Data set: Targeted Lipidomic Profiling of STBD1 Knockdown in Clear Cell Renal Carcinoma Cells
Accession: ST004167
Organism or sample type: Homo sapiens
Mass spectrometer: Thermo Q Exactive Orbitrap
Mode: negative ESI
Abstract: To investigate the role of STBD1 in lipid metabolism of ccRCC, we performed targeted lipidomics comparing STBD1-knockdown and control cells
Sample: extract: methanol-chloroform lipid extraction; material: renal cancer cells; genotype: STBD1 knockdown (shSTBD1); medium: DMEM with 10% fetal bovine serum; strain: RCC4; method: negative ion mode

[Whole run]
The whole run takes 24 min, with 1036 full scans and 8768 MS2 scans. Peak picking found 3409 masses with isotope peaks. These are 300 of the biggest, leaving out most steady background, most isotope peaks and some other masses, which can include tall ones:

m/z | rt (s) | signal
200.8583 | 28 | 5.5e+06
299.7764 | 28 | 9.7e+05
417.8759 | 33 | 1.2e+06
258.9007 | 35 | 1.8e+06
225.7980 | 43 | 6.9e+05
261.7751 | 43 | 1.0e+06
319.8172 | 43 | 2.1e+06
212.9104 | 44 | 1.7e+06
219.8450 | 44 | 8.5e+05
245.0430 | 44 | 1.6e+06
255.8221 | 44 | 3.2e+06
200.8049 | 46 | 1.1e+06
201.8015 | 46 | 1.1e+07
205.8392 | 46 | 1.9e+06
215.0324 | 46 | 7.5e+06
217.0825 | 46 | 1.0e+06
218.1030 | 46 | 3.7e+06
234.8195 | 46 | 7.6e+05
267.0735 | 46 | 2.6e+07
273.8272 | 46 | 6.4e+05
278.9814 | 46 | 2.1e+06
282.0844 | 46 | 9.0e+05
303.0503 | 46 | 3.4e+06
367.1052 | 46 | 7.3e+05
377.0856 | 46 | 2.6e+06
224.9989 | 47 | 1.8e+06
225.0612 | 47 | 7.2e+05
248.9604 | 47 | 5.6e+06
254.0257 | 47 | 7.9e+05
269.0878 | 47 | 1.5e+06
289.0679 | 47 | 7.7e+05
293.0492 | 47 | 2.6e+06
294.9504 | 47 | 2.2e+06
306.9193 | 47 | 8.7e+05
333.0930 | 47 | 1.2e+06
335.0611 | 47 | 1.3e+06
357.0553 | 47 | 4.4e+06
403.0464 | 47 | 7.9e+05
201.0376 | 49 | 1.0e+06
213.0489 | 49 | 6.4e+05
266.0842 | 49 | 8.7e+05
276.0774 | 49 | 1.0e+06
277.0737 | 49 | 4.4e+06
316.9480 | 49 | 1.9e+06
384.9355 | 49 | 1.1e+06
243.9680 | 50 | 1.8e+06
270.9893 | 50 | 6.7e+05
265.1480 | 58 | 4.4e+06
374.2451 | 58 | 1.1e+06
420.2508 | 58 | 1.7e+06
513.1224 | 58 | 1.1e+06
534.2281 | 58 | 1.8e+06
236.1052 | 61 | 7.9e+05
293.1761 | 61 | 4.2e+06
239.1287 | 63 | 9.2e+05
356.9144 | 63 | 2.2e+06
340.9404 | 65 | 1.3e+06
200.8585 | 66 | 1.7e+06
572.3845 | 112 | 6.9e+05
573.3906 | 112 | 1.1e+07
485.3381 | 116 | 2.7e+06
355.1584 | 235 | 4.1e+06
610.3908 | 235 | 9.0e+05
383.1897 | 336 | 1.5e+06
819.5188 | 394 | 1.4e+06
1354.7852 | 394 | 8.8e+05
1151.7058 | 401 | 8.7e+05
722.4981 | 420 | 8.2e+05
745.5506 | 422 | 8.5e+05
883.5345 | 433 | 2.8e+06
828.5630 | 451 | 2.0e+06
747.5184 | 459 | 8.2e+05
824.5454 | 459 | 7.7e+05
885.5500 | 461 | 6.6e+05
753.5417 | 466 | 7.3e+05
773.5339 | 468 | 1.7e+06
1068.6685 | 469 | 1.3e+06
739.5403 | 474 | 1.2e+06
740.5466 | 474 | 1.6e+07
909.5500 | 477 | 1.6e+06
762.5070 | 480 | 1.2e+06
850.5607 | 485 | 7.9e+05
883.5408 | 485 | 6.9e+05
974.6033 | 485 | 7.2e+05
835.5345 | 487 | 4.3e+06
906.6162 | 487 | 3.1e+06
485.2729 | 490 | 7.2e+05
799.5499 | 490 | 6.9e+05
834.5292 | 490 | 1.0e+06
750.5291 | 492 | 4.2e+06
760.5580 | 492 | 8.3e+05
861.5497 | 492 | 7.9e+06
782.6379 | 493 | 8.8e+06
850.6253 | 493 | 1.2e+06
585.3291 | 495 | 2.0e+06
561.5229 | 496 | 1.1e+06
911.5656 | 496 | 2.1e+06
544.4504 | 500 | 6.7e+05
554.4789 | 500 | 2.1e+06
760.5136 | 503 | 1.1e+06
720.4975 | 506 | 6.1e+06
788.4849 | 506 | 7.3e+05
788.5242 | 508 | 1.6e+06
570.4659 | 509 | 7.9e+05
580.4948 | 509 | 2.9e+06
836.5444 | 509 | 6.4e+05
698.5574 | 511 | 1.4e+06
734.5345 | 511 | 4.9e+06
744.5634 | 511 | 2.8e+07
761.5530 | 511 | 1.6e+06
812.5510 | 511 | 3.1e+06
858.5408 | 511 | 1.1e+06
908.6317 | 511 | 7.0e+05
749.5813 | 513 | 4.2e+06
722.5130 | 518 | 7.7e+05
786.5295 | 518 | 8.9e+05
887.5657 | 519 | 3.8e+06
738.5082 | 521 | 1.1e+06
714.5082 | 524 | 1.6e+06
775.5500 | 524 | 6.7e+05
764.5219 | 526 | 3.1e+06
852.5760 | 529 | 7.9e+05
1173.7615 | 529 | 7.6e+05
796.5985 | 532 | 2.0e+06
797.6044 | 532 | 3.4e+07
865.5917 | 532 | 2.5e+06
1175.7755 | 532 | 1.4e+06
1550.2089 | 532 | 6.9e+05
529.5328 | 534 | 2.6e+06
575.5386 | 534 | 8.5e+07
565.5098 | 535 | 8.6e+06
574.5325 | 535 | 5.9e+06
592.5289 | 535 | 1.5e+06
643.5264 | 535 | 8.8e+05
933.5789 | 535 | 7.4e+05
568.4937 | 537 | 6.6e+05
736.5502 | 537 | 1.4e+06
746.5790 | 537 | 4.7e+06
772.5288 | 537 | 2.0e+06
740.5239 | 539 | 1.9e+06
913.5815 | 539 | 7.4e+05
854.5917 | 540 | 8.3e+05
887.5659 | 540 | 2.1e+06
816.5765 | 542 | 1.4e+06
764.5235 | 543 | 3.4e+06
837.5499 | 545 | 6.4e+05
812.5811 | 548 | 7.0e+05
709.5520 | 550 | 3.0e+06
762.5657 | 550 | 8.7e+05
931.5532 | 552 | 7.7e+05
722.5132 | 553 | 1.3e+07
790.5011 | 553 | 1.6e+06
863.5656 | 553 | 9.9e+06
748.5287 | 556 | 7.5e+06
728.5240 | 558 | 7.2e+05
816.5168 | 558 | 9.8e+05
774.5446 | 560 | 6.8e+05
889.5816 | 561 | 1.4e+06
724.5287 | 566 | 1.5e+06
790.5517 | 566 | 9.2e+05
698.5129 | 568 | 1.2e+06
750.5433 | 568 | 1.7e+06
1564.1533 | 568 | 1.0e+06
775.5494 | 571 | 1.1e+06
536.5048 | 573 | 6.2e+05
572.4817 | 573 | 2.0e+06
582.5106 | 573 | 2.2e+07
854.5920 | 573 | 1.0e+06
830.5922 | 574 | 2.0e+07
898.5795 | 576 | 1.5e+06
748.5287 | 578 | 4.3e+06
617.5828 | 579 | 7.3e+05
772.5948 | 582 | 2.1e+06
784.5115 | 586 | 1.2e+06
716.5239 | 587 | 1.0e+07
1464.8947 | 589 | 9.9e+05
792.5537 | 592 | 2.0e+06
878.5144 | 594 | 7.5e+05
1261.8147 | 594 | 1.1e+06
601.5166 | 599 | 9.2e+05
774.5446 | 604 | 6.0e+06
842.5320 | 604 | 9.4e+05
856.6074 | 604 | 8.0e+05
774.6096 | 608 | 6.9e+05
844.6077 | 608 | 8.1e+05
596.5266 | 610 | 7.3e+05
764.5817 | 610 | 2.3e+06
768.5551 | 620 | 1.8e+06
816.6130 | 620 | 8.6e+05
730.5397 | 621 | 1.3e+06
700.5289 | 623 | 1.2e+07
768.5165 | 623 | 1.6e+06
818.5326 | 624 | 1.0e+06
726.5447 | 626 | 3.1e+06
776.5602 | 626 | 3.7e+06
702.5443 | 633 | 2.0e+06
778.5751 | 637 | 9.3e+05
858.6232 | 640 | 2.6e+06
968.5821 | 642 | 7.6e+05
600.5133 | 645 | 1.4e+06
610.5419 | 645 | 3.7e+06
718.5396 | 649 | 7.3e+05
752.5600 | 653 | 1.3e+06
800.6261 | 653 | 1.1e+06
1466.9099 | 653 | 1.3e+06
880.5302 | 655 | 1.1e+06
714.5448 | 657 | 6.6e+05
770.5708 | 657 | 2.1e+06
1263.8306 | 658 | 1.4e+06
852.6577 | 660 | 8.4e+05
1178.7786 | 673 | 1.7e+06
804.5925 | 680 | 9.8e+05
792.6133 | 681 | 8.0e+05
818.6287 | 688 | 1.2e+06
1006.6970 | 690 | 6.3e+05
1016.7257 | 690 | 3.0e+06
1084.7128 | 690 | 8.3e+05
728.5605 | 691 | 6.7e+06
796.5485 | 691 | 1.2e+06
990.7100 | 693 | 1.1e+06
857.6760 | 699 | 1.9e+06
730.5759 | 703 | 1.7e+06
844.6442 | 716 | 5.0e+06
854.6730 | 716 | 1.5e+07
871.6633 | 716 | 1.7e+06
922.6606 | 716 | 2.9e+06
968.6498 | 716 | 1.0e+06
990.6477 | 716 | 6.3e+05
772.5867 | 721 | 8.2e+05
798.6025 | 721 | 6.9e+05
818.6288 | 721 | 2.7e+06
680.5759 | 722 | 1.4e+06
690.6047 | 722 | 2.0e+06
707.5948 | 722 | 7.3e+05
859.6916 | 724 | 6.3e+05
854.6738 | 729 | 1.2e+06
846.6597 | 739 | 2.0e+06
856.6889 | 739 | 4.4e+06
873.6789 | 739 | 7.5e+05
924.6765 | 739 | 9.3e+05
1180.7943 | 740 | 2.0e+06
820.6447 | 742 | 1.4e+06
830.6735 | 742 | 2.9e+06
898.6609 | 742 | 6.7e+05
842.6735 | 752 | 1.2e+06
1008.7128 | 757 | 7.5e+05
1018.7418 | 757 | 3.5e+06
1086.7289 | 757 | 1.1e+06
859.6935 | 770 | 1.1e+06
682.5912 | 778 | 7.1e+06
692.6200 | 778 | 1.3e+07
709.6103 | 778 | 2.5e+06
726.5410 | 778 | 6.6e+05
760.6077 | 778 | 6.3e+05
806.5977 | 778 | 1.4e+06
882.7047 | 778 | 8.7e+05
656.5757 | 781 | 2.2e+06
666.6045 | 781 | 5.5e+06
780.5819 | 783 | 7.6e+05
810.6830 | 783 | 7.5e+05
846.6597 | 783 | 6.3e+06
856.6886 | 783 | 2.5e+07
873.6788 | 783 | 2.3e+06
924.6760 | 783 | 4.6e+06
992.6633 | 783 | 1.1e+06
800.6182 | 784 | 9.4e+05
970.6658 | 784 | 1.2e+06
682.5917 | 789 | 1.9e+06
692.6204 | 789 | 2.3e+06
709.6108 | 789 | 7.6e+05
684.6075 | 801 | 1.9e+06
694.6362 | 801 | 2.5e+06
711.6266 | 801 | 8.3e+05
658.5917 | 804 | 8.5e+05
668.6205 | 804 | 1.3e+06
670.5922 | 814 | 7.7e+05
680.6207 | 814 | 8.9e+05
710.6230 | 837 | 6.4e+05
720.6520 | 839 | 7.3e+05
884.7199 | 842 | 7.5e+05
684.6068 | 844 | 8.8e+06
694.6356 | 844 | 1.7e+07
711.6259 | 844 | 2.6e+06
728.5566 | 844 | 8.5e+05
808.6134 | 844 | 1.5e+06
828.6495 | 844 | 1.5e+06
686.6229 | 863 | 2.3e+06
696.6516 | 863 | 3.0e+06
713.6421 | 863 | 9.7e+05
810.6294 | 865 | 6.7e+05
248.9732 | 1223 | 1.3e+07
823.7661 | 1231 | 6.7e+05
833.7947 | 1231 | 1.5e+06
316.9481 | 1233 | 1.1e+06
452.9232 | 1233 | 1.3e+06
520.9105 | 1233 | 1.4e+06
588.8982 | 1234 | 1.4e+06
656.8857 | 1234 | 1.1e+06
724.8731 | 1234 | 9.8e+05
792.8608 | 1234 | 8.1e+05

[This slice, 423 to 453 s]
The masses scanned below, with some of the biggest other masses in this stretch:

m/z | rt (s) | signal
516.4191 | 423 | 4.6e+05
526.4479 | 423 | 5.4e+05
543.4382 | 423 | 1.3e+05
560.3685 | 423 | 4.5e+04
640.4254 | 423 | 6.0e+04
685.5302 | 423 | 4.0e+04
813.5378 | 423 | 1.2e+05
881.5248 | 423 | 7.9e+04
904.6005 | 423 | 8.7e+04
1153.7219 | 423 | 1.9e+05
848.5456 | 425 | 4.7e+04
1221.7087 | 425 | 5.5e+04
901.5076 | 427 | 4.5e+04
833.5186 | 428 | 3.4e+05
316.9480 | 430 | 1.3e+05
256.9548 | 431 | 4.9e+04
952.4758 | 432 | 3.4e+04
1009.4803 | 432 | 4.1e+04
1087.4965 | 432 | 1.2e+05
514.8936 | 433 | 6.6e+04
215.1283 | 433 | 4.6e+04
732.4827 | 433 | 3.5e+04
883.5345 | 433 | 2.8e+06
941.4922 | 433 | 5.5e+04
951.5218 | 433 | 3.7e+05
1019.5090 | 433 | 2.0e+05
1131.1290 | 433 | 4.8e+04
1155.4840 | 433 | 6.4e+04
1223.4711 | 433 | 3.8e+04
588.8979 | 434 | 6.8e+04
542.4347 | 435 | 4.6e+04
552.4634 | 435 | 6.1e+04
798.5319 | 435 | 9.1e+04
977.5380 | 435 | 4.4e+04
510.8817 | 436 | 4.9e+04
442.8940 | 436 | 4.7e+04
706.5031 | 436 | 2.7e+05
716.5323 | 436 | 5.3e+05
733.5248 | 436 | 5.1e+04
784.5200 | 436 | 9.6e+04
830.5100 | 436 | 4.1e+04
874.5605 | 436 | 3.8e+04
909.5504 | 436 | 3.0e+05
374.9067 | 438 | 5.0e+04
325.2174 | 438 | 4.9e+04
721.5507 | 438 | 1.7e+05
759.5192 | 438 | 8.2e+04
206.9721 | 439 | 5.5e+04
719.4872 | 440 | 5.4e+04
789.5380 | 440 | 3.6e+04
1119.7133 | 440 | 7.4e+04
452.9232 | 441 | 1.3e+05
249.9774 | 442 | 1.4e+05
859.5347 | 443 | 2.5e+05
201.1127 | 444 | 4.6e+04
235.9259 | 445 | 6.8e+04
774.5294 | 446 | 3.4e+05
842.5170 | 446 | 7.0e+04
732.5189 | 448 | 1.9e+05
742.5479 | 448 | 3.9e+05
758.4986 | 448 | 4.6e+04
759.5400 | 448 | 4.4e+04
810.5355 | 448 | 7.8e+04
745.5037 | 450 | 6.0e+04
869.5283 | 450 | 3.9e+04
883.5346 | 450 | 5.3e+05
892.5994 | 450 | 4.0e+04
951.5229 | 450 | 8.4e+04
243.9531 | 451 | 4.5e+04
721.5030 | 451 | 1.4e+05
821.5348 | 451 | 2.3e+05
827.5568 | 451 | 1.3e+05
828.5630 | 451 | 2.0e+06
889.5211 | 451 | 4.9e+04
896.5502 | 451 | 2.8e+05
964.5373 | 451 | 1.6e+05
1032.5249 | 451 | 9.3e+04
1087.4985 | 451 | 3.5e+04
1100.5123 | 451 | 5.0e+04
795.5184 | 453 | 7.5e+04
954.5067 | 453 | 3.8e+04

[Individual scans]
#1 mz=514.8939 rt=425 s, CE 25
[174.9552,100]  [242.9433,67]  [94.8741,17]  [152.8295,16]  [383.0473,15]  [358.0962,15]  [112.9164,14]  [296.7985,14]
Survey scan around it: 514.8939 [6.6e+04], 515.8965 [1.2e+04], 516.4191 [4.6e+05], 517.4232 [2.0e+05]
Likely inorganic or metal-containing ion. This scan alone may not settle the call. Estimated probability 0.78.

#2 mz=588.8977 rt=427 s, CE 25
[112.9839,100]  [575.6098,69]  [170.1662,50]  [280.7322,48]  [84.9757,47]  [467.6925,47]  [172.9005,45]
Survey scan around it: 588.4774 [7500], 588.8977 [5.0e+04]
Likely inorganic or metal-containing ion. Estimated probability 0.65.

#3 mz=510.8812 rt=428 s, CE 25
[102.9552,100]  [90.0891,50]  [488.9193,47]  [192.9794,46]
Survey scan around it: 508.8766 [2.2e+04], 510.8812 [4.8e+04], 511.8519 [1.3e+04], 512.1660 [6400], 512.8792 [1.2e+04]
Likely inorganic or metal-containing ion. Estimated probability 0.65.

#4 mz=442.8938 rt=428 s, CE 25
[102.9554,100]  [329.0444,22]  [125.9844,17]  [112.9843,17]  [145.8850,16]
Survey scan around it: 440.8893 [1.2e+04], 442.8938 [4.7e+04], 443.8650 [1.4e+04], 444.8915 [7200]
Likely inorganic or metal-containing ion. Estimated probability 0.65.

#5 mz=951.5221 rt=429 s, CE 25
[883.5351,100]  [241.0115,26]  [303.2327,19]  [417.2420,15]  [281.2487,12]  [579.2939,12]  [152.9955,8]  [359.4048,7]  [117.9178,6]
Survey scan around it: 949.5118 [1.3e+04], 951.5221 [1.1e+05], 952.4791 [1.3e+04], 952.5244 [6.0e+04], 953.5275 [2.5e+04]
Likely the lipid PI 38:5 (C47H81O13P, [M-H+HCOONa]-). Another ion of the same compound would help confirm this. Estimated probability 0.87.
Assigned peaks: m/z 281.2487 C18H33O2- | m/z 303.2327 C20H31O2- | m/z 883.5351 C47H80O13P- (loss of CHNaO2)

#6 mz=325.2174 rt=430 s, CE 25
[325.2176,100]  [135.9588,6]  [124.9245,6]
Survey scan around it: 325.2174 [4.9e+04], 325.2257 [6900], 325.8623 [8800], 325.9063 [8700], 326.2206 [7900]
Best ion formula, uncertain: C22H29O2-. This scan alone may not settle the call.

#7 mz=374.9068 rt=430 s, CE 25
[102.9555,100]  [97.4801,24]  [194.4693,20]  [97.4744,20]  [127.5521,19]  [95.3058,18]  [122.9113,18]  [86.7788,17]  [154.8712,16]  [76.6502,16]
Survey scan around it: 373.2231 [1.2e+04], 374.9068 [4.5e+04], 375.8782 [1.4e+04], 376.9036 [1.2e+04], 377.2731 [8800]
Likely salt cluster ion: C5H5O10ClNa5-. This scan alone may not settle the call. Estimated probability 0.95.

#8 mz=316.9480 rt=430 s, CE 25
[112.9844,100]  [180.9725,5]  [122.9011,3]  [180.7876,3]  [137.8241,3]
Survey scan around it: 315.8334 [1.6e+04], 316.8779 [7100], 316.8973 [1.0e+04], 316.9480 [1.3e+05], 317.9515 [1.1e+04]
Likely inorganic or metal-containing ion. Estimated probability 0.65.

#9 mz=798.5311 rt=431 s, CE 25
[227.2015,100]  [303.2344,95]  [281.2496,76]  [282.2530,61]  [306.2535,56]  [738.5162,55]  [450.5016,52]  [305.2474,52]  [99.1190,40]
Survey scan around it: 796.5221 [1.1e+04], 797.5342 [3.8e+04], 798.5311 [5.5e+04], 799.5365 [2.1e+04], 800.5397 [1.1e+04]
Best ion formula, uncertain: C43H77NO10P-. This scan alone may not settle the call.

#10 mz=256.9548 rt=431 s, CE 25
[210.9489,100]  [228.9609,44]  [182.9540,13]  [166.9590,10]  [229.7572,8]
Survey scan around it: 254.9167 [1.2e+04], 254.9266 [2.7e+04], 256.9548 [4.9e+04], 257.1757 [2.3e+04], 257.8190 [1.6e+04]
Likely inorganic or metal-containing ion. Estimated probability 0.80.

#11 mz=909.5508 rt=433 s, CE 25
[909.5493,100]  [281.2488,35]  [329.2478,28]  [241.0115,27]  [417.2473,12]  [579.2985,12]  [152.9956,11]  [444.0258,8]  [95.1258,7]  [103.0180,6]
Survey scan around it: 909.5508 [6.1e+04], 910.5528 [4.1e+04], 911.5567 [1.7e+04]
Lipid: PI 18:1_22:5 (C49H83O13P, [M-H]-).
Assigned peaks: m/z 152.9956 C3H6O5P- | m/z 241.0115 C6H10O8P- | m/z 281.2488 C18H33O2- | m/z 329.2478 C22H33O2- | m/z 909.5493 C49H82O13P- (precursor)

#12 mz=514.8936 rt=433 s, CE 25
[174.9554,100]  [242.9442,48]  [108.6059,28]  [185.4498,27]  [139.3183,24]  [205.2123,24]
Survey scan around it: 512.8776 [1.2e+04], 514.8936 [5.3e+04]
Likely inorganic or metal-containing ion. This scan alone may not settle the call. Estimated probability 0.78.

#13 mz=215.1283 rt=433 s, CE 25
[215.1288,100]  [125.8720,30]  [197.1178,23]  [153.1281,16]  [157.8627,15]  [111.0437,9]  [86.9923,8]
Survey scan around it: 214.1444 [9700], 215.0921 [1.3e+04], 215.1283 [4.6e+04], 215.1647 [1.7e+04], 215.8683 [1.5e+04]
C11H19O4-; most likely C11H20O4 as [M-H]-. No structure assigned.

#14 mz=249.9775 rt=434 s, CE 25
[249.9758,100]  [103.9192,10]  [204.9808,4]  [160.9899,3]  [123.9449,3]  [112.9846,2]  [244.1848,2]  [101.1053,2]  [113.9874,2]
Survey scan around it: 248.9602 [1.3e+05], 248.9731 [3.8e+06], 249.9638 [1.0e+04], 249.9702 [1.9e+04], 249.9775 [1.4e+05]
Likely inorganic or metal-containing ion. Estimated probability 0.80.

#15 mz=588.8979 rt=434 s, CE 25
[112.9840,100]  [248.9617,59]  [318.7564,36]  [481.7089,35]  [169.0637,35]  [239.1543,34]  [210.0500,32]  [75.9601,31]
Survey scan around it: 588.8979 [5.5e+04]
Likely inorganic or metal-containing ion. Estimated probability 0.65.

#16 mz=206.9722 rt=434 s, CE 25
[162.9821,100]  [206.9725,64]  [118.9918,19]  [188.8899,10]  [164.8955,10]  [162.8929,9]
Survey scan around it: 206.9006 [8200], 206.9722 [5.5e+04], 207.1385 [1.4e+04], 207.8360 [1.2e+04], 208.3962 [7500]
Likely inorganic or metal-containing ion. Estimated probability 0.80.

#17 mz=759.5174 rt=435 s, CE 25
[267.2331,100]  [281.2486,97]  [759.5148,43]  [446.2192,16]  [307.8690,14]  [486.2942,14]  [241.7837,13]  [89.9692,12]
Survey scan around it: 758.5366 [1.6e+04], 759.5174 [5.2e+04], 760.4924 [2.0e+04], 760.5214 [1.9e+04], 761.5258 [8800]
C41H76O10P-; most likely C41H77O10P as [M-H]-. No structure assigned. Estimated probability 0.72.
Assigned peaks: m/z 267.2331 C17H31O2- | m/z 281.2486 C18H33O2- | m/z 759.5148 C41H76O10P- (precursor)

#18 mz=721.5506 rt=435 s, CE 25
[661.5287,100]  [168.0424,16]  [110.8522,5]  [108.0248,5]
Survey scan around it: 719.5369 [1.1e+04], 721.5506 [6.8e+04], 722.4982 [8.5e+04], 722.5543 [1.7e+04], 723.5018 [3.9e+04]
Best ion formula, uncertain: C38H78N2O8P-. Estimated probability 0.61.
Assigned peaks: m/z 168.0424 C4H11NO4P- | m/z 661.5287 C36H74N2O6P- (loss of C2H4O2)

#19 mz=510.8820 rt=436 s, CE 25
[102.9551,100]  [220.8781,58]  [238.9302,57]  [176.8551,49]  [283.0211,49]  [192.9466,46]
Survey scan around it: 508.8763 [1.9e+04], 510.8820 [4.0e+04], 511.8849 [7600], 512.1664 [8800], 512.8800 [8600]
Likely inorganic or metal-containing ion. Estimated probability 0.65.

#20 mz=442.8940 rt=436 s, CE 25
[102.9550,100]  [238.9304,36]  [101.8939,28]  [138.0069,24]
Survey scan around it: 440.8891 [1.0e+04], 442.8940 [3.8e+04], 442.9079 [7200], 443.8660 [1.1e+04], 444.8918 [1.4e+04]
Likely inorganic or metal-containing ion. Estimated probability 0.65.

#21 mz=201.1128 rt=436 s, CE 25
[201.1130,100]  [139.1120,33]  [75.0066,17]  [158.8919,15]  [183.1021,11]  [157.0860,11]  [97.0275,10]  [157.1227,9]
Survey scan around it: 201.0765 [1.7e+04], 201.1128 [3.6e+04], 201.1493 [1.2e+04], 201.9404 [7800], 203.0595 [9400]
Best ion formula, uncertain: C10H17O4-. This scan alone may not settle the call. Estimated probability 0.90.
Assigned peaks: m/z 139.1120 C9H15O- (loss of CH2O3) | m/z 157.0860 C8H13O3- (loss of C2H4O) | m/z 157.1227 C9H17O2- (loss of CO2) | m/z 183.1021 C10H15O3- (loss of H2O) | m/z 201.1130 C10H17O4- (precursor)

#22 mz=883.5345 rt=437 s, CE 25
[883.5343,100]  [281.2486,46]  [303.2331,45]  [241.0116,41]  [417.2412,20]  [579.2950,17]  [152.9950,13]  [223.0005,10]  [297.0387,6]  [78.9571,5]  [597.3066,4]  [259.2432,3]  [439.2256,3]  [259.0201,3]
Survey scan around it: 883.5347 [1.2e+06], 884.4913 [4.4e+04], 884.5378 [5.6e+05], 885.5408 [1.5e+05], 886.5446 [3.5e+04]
Appears at about the same time as scan 5, and the two masses fit one molecule, C47H81O13P, as [M-H+HCOONa]- there and [M-H]- here. [M-H]- of PI 18:1_20:4, C47H81O13P (rule-based lipid annotation). Chain lengths come from the fragments; sn-positions and double-bond positions are open.
Assigned peaks: m/z 152.9950 C3H6O5P- | m/z 223.0005 C6H8O7P- | m/z 241.0116 C6H10O8P- | m/z 259.2432 C19H31- | m/z 281.2486 C18H33O2- | m/z 297.0387 C9H14O9P- | m/z 303.2331 C20H31O2- | m/z 417.2412 C21H38O6P- | m/z 439.2256 C23H36O6P- | m/z 579.2950 C27H48O11P- | m/z 883.5343 C47H80O13P- (precursor)

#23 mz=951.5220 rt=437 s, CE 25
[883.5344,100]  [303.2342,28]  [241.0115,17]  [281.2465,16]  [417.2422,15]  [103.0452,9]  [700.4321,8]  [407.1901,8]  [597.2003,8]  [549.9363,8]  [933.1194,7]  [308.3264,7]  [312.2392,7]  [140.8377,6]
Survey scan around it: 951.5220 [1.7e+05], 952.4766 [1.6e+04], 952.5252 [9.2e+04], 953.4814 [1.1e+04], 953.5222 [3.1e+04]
Lipid PI 38:5 (C47H81O13P, [M-H+HCOONa]-); chains and positions are not fixed. Another ion of the same compound would help confirm this. Estimated probability 0.91.
Assigned peaks: m/z 281.2465 C16H34NaO2- | m/z 883.5344 C47H80O13P- (loss of CHNaO2)

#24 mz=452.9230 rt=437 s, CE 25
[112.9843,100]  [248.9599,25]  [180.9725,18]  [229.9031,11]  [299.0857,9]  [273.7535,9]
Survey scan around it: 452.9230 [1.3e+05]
Likely inorganic or metal-containing ion. Estimated probability 0.80.

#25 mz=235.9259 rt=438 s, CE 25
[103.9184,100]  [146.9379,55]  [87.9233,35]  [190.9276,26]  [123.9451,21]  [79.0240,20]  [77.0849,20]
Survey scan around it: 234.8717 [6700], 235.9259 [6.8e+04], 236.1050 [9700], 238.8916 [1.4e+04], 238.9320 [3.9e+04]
Likely inorganic or metal-containing ion. Estimated probability 0.80.

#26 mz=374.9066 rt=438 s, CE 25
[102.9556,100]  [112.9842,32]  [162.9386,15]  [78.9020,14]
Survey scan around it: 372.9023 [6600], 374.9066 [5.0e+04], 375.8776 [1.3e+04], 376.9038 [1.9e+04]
Likely inorganic or metal-containing ion. Estimated probability 0.65.

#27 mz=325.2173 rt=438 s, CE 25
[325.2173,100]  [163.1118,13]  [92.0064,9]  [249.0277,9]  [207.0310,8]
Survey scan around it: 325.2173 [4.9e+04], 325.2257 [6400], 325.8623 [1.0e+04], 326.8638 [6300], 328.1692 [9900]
Best ion formula, uncertain: C22H29O2-. This scan alone may not settle the call.

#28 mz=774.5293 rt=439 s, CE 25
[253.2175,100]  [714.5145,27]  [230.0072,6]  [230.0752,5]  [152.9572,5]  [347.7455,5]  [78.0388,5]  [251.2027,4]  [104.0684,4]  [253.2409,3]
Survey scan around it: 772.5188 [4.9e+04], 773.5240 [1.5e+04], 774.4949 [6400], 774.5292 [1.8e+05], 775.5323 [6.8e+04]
Lipid PC 32:2 (C40H76NO8P, [M+HCOO]-); chains and positions are not fixed. Estimated probability 0.92.
Assigned peaks: m/z 230.0072 C4H9NO8P- | m/z 253.2175 C16H29O2-

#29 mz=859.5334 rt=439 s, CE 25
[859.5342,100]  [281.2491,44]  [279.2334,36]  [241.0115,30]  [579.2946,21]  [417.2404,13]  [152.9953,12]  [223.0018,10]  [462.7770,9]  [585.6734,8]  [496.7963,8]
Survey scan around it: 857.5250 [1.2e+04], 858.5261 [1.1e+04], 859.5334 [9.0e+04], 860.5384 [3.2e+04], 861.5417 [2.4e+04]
phosphatidylinositol; PI 18:1_18:2; C45H81O13P; [M-H]-. Double-bond positions are not determined.
Assigned peaks: m/z 152.9953 C3H6O5P- | m/z 223.0018 C6H8O7P- | m/z 241.0115 C6H10O8P- | m/z 279.2334 C18H31O2- | m/z 281.2491 C18H33O2- | m/z 417.2404 C21H38O6P- | m/z 579.2946 C27H48O11P- | m/z 859.5342 C45H80O13P- (precursor)

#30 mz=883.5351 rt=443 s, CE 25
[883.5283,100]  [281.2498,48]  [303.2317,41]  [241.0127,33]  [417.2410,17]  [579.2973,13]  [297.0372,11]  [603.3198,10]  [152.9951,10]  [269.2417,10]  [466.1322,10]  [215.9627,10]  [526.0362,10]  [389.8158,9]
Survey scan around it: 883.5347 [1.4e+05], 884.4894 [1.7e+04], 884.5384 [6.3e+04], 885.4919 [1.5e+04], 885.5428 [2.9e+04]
This mass peaks at the same time as that of scan 5, and together they fit one molecule, C47H81O13P, as [M-H+HCOONa]- there and [M-H]- here. phosphatidylinositol; PI 18:1_20:4; C47H81O13P; [M-H]-.
Assigned peaks: m/z 152.9951 C3H6O5P- | m/z 241.0127 C6H10O8P- | m/z 297.0372 C9H14O9P- | m/z 417.2410 C21H38O6P- | m/z 883.5283 C47H80O13P- (precursor)

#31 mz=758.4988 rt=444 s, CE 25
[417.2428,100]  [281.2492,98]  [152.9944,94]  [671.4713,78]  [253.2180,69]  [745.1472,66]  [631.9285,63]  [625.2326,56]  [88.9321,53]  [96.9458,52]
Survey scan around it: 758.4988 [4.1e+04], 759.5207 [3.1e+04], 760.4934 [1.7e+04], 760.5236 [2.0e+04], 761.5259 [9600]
The ion is C40H73NO10P-.

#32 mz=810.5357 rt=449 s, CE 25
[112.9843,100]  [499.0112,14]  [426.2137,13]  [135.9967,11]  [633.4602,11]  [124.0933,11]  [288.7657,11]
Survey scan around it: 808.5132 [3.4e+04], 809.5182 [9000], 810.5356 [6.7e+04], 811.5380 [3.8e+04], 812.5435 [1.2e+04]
Best ion formula, uncertain: C42H77NNaO12-. Another ion of the same compound would help confirm this.

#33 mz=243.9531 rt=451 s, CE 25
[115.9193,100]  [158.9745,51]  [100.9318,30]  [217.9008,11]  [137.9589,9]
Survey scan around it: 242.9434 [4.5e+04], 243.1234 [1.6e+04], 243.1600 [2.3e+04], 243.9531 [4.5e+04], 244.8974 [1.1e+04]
Likely inorganic or metal-containing ion. Estimated probability 0.80.

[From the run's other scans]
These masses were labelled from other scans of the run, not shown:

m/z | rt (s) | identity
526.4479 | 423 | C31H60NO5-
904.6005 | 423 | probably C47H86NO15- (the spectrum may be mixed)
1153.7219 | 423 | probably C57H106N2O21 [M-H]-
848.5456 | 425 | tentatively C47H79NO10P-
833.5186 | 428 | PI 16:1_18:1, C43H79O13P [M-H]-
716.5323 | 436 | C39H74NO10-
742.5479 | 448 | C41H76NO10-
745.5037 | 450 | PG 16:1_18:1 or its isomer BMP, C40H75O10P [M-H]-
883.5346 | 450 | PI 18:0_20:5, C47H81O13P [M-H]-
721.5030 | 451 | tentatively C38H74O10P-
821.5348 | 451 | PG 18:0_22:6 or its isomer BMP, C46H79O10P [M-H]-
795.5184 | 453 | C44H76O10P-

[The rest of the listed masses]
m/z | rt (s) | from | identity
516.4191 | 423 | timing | probably [M+Cl]- of the molecule that gives 526.4479 (C30H59NO3)
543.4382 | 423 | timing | probably [M+NO3]- of the molecule that gives 526.4479 (C30H59NO3)
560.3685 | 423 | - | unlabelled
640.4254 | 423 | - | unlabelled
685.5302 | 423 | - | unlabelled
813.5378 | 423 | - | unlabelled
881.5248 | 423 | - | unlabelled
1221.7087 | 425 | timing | probably [M-H+HCOONa]- of the molecule that gives 1153.7219 (C57H106N2O21)
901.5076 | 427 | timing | probably [M-H+HCOONa]- of the molecule that gives 833.5186 (PI 16:1_18:1)
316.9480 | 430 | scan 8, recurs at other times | probably an inorganic or metal-containing ion (perhaps background, or a peak's tail)
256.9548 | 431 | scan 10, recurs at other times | probably an inorganic or metal-containing ion (perhaps background, or a peak's tail)
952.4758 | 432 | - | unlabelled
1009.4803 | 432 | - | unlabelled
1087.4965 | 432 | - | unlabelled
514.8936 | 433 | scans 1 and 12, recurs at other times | probably an inorganic or metal-containing ion (perhaps background, or a peak's tail)
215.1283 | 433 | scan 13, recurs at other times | probably C11H20O4 [M-H]- (perhaps background, or a peak's tail)
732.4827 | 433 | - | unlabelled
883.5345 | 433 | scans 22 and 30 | PI 18:1_20:4, C47H81O13P [M-H]-
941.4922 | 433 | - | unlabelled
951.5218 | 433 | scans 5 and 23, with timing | probably [M-H+HCOONa]- of the molecule that gives 883.5345 (PI 18:1_20:4)
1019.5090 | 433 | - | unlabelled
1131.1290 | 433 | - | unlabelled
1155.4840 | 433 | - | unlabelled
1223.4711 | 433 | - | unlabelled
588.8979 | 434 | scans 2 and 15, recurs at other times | probably an inorganic or metal-containing ion (perhaps background, or a peak's tail)
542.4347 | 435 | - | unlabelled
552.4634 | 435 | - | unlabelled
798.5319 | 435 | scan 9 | tentatively C43H77NO10P-
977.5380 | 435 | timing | probably [M-H+HCOONa]- of the molecule that gives 909.5504 (PI 18:1_22:5)
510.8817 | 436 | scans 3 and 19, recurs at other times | probably an inorganic or metal-containing ion (perhaps background, or a peak's tail)
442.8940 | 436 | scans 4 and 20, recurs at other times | probably an inorganic or metal-containing ion (perhaps background, or a peak's tail)
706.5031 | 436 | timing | probably [M+Cl]- of the molecule that gives 716.5323 (C38H73NO8)
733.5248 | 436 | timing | probably [M+NO3]- of the molecule that gives 716.5323 (C38H73NO8)
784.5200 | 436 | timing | probably [M+HCOO+HCOONa]- of the molecule that gives 716.5323 (C38H73NO8)
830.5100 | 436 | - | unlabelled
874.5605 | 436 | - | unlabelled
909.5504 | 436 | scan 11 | PI 18:1_22:5, C49H83O13P [M-H]-
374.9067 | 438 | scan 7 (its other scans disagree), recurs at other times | probably a salt cluster ion (perhaps background, or a peak's tail)
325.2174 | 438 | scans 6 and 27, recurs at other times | tentatively C22H29O2- (perhaps background, or a peak's tail)
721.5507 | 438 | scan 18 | tentatively C38H78N2O8P-
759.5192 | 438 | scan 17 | probably C41H77O10P [M-H]-
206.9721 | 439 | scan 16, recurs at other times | probably an inorganic or metal-containing ion (perhaps background, or a peak's tail)
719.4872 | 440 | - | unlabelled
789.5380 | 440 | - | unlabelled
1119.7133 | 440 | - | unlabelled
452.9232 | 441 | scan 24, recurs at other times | probably an inorganic or metal-containing ion (perhaps background, or a peak's tail)
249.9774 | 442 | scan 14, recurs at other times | probably an inorganic or metal-containing ion (perhaps background, or a peak's tail)
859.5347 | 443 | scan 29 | PI 18:1_18:2, C45H81O13P [M-H]-
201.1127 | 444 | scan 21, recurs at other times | tentatively C10H17O4- (perhaps background, or a peak's tail)
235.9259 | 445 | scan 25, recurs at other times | probably an inorganic or metal-containing ion (perhaps background, or a peak's tail)
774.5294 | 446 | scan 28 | PC 32:2, C40H76NO8P [M+HCOO]-
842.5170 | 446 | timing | probably [M+HCOO+HCOONa]- of the molecule that gives 774.5294 (PC 32:2)
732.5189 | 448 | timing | probably [M+Cl]- of the molecule that gives 742.5479 (C40H75NO8)
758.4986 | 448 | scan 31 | probably C40H73NO10P-
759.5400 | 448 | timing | probably [M+NO3]- of the molecule that gives 742.5479 (C40H75NO8)
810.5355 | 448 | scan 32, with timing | probably [M+HCOO+HCOONa]- of the molecule that gives 742.5479 (C40H75NO8)
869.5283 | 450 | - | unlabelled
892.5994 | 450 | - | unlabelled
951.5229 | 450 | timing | probably [M-H+HCOONa]- of the molecule that gives 883.5346 (PI 18:0_20:5)
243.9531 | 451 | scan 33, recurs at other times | probably an inorganic or metal-containing ion (perhaps background, or a peak's tail)
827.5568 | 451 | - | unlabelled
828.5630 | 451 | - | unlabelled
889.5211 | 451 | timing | probably [M-H+HCOONa]- of the molecule that gives 821.5348 (PG 18:0_22:6 or its isomer BMP)
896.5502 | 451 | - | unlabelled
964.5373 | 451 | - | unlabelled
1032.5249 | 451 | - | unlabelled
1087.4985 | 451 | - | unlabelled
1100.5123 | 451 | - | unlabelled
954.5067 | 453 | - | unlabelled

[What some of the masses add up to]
- At 423 s, 2 masses probably come from one molecule, C57H106N2O21: 1153.7219 [M-H]- and 1221.7087 [M-H+HCOONa]-.
- At 423 s, 3 masses probably come from one molecule, C30H59NO3: 526.4479 [M+HCOO]-, 516.4191 [M+Cl]- and 543.4382 [M+NO3]-.
- At 428 s, 2 masses probably come from one molecule, PI 16:1_18:1 (C43H79O13P): 833.5186 [M-H]- and 901.5076 [M-H+HCOONa]-.
- At 433 s, 2 masses probably come from one molecule, PI 18:1_20:4 (C47H81O13P): 883.5345 [M-H]- and 951.5218 [M-H+HCOONa]-.
- At 436 s, 2 masses probably come from one molecule, PI 18:1_22:5 (C49H83O13P): 909.5504 [M-H]- and 977.5380 [M-H+HCOONa]-.
- At 436 s, 4 masses probably come from one molecule, C38H73NO8: 716.5323 [M+HCOO]-, 706.5031 [M+Cl]-, 733.5248 [M+NO3]- and 784.5200 [M+HCOO+HCOONa]-.
- At 446 s, 2 masses probably come from one molecule, PC 32:2 (C40H76NO8P): 774.5294 [M+HCOO]- and 842.5170 [M+HCOO+HCOONa]-.
- At 448 s, 4 masses probably come from one molecule, C40H75NO8: 742.5479 [M+HCOO]-, 732.5189 [M+Cl]-, 759.5400 [M+NO3]- and 810.5355 [M+HCOO+HCOONa]-.
- At 450 s, 2 masses probably come from one molecule, PI 18:0_20:5 (C47H81O13P): 883.5346 [M-H]- and 951.5229 [M-H+HCOONa]-.
- At 451 s, 2 masses probably come from one molecule, PG 18:0_22:6 or its isomer BMP (C46H79O10P): 821.5348 [M-H]- and 889.5211 [M-H+HCOONa]-.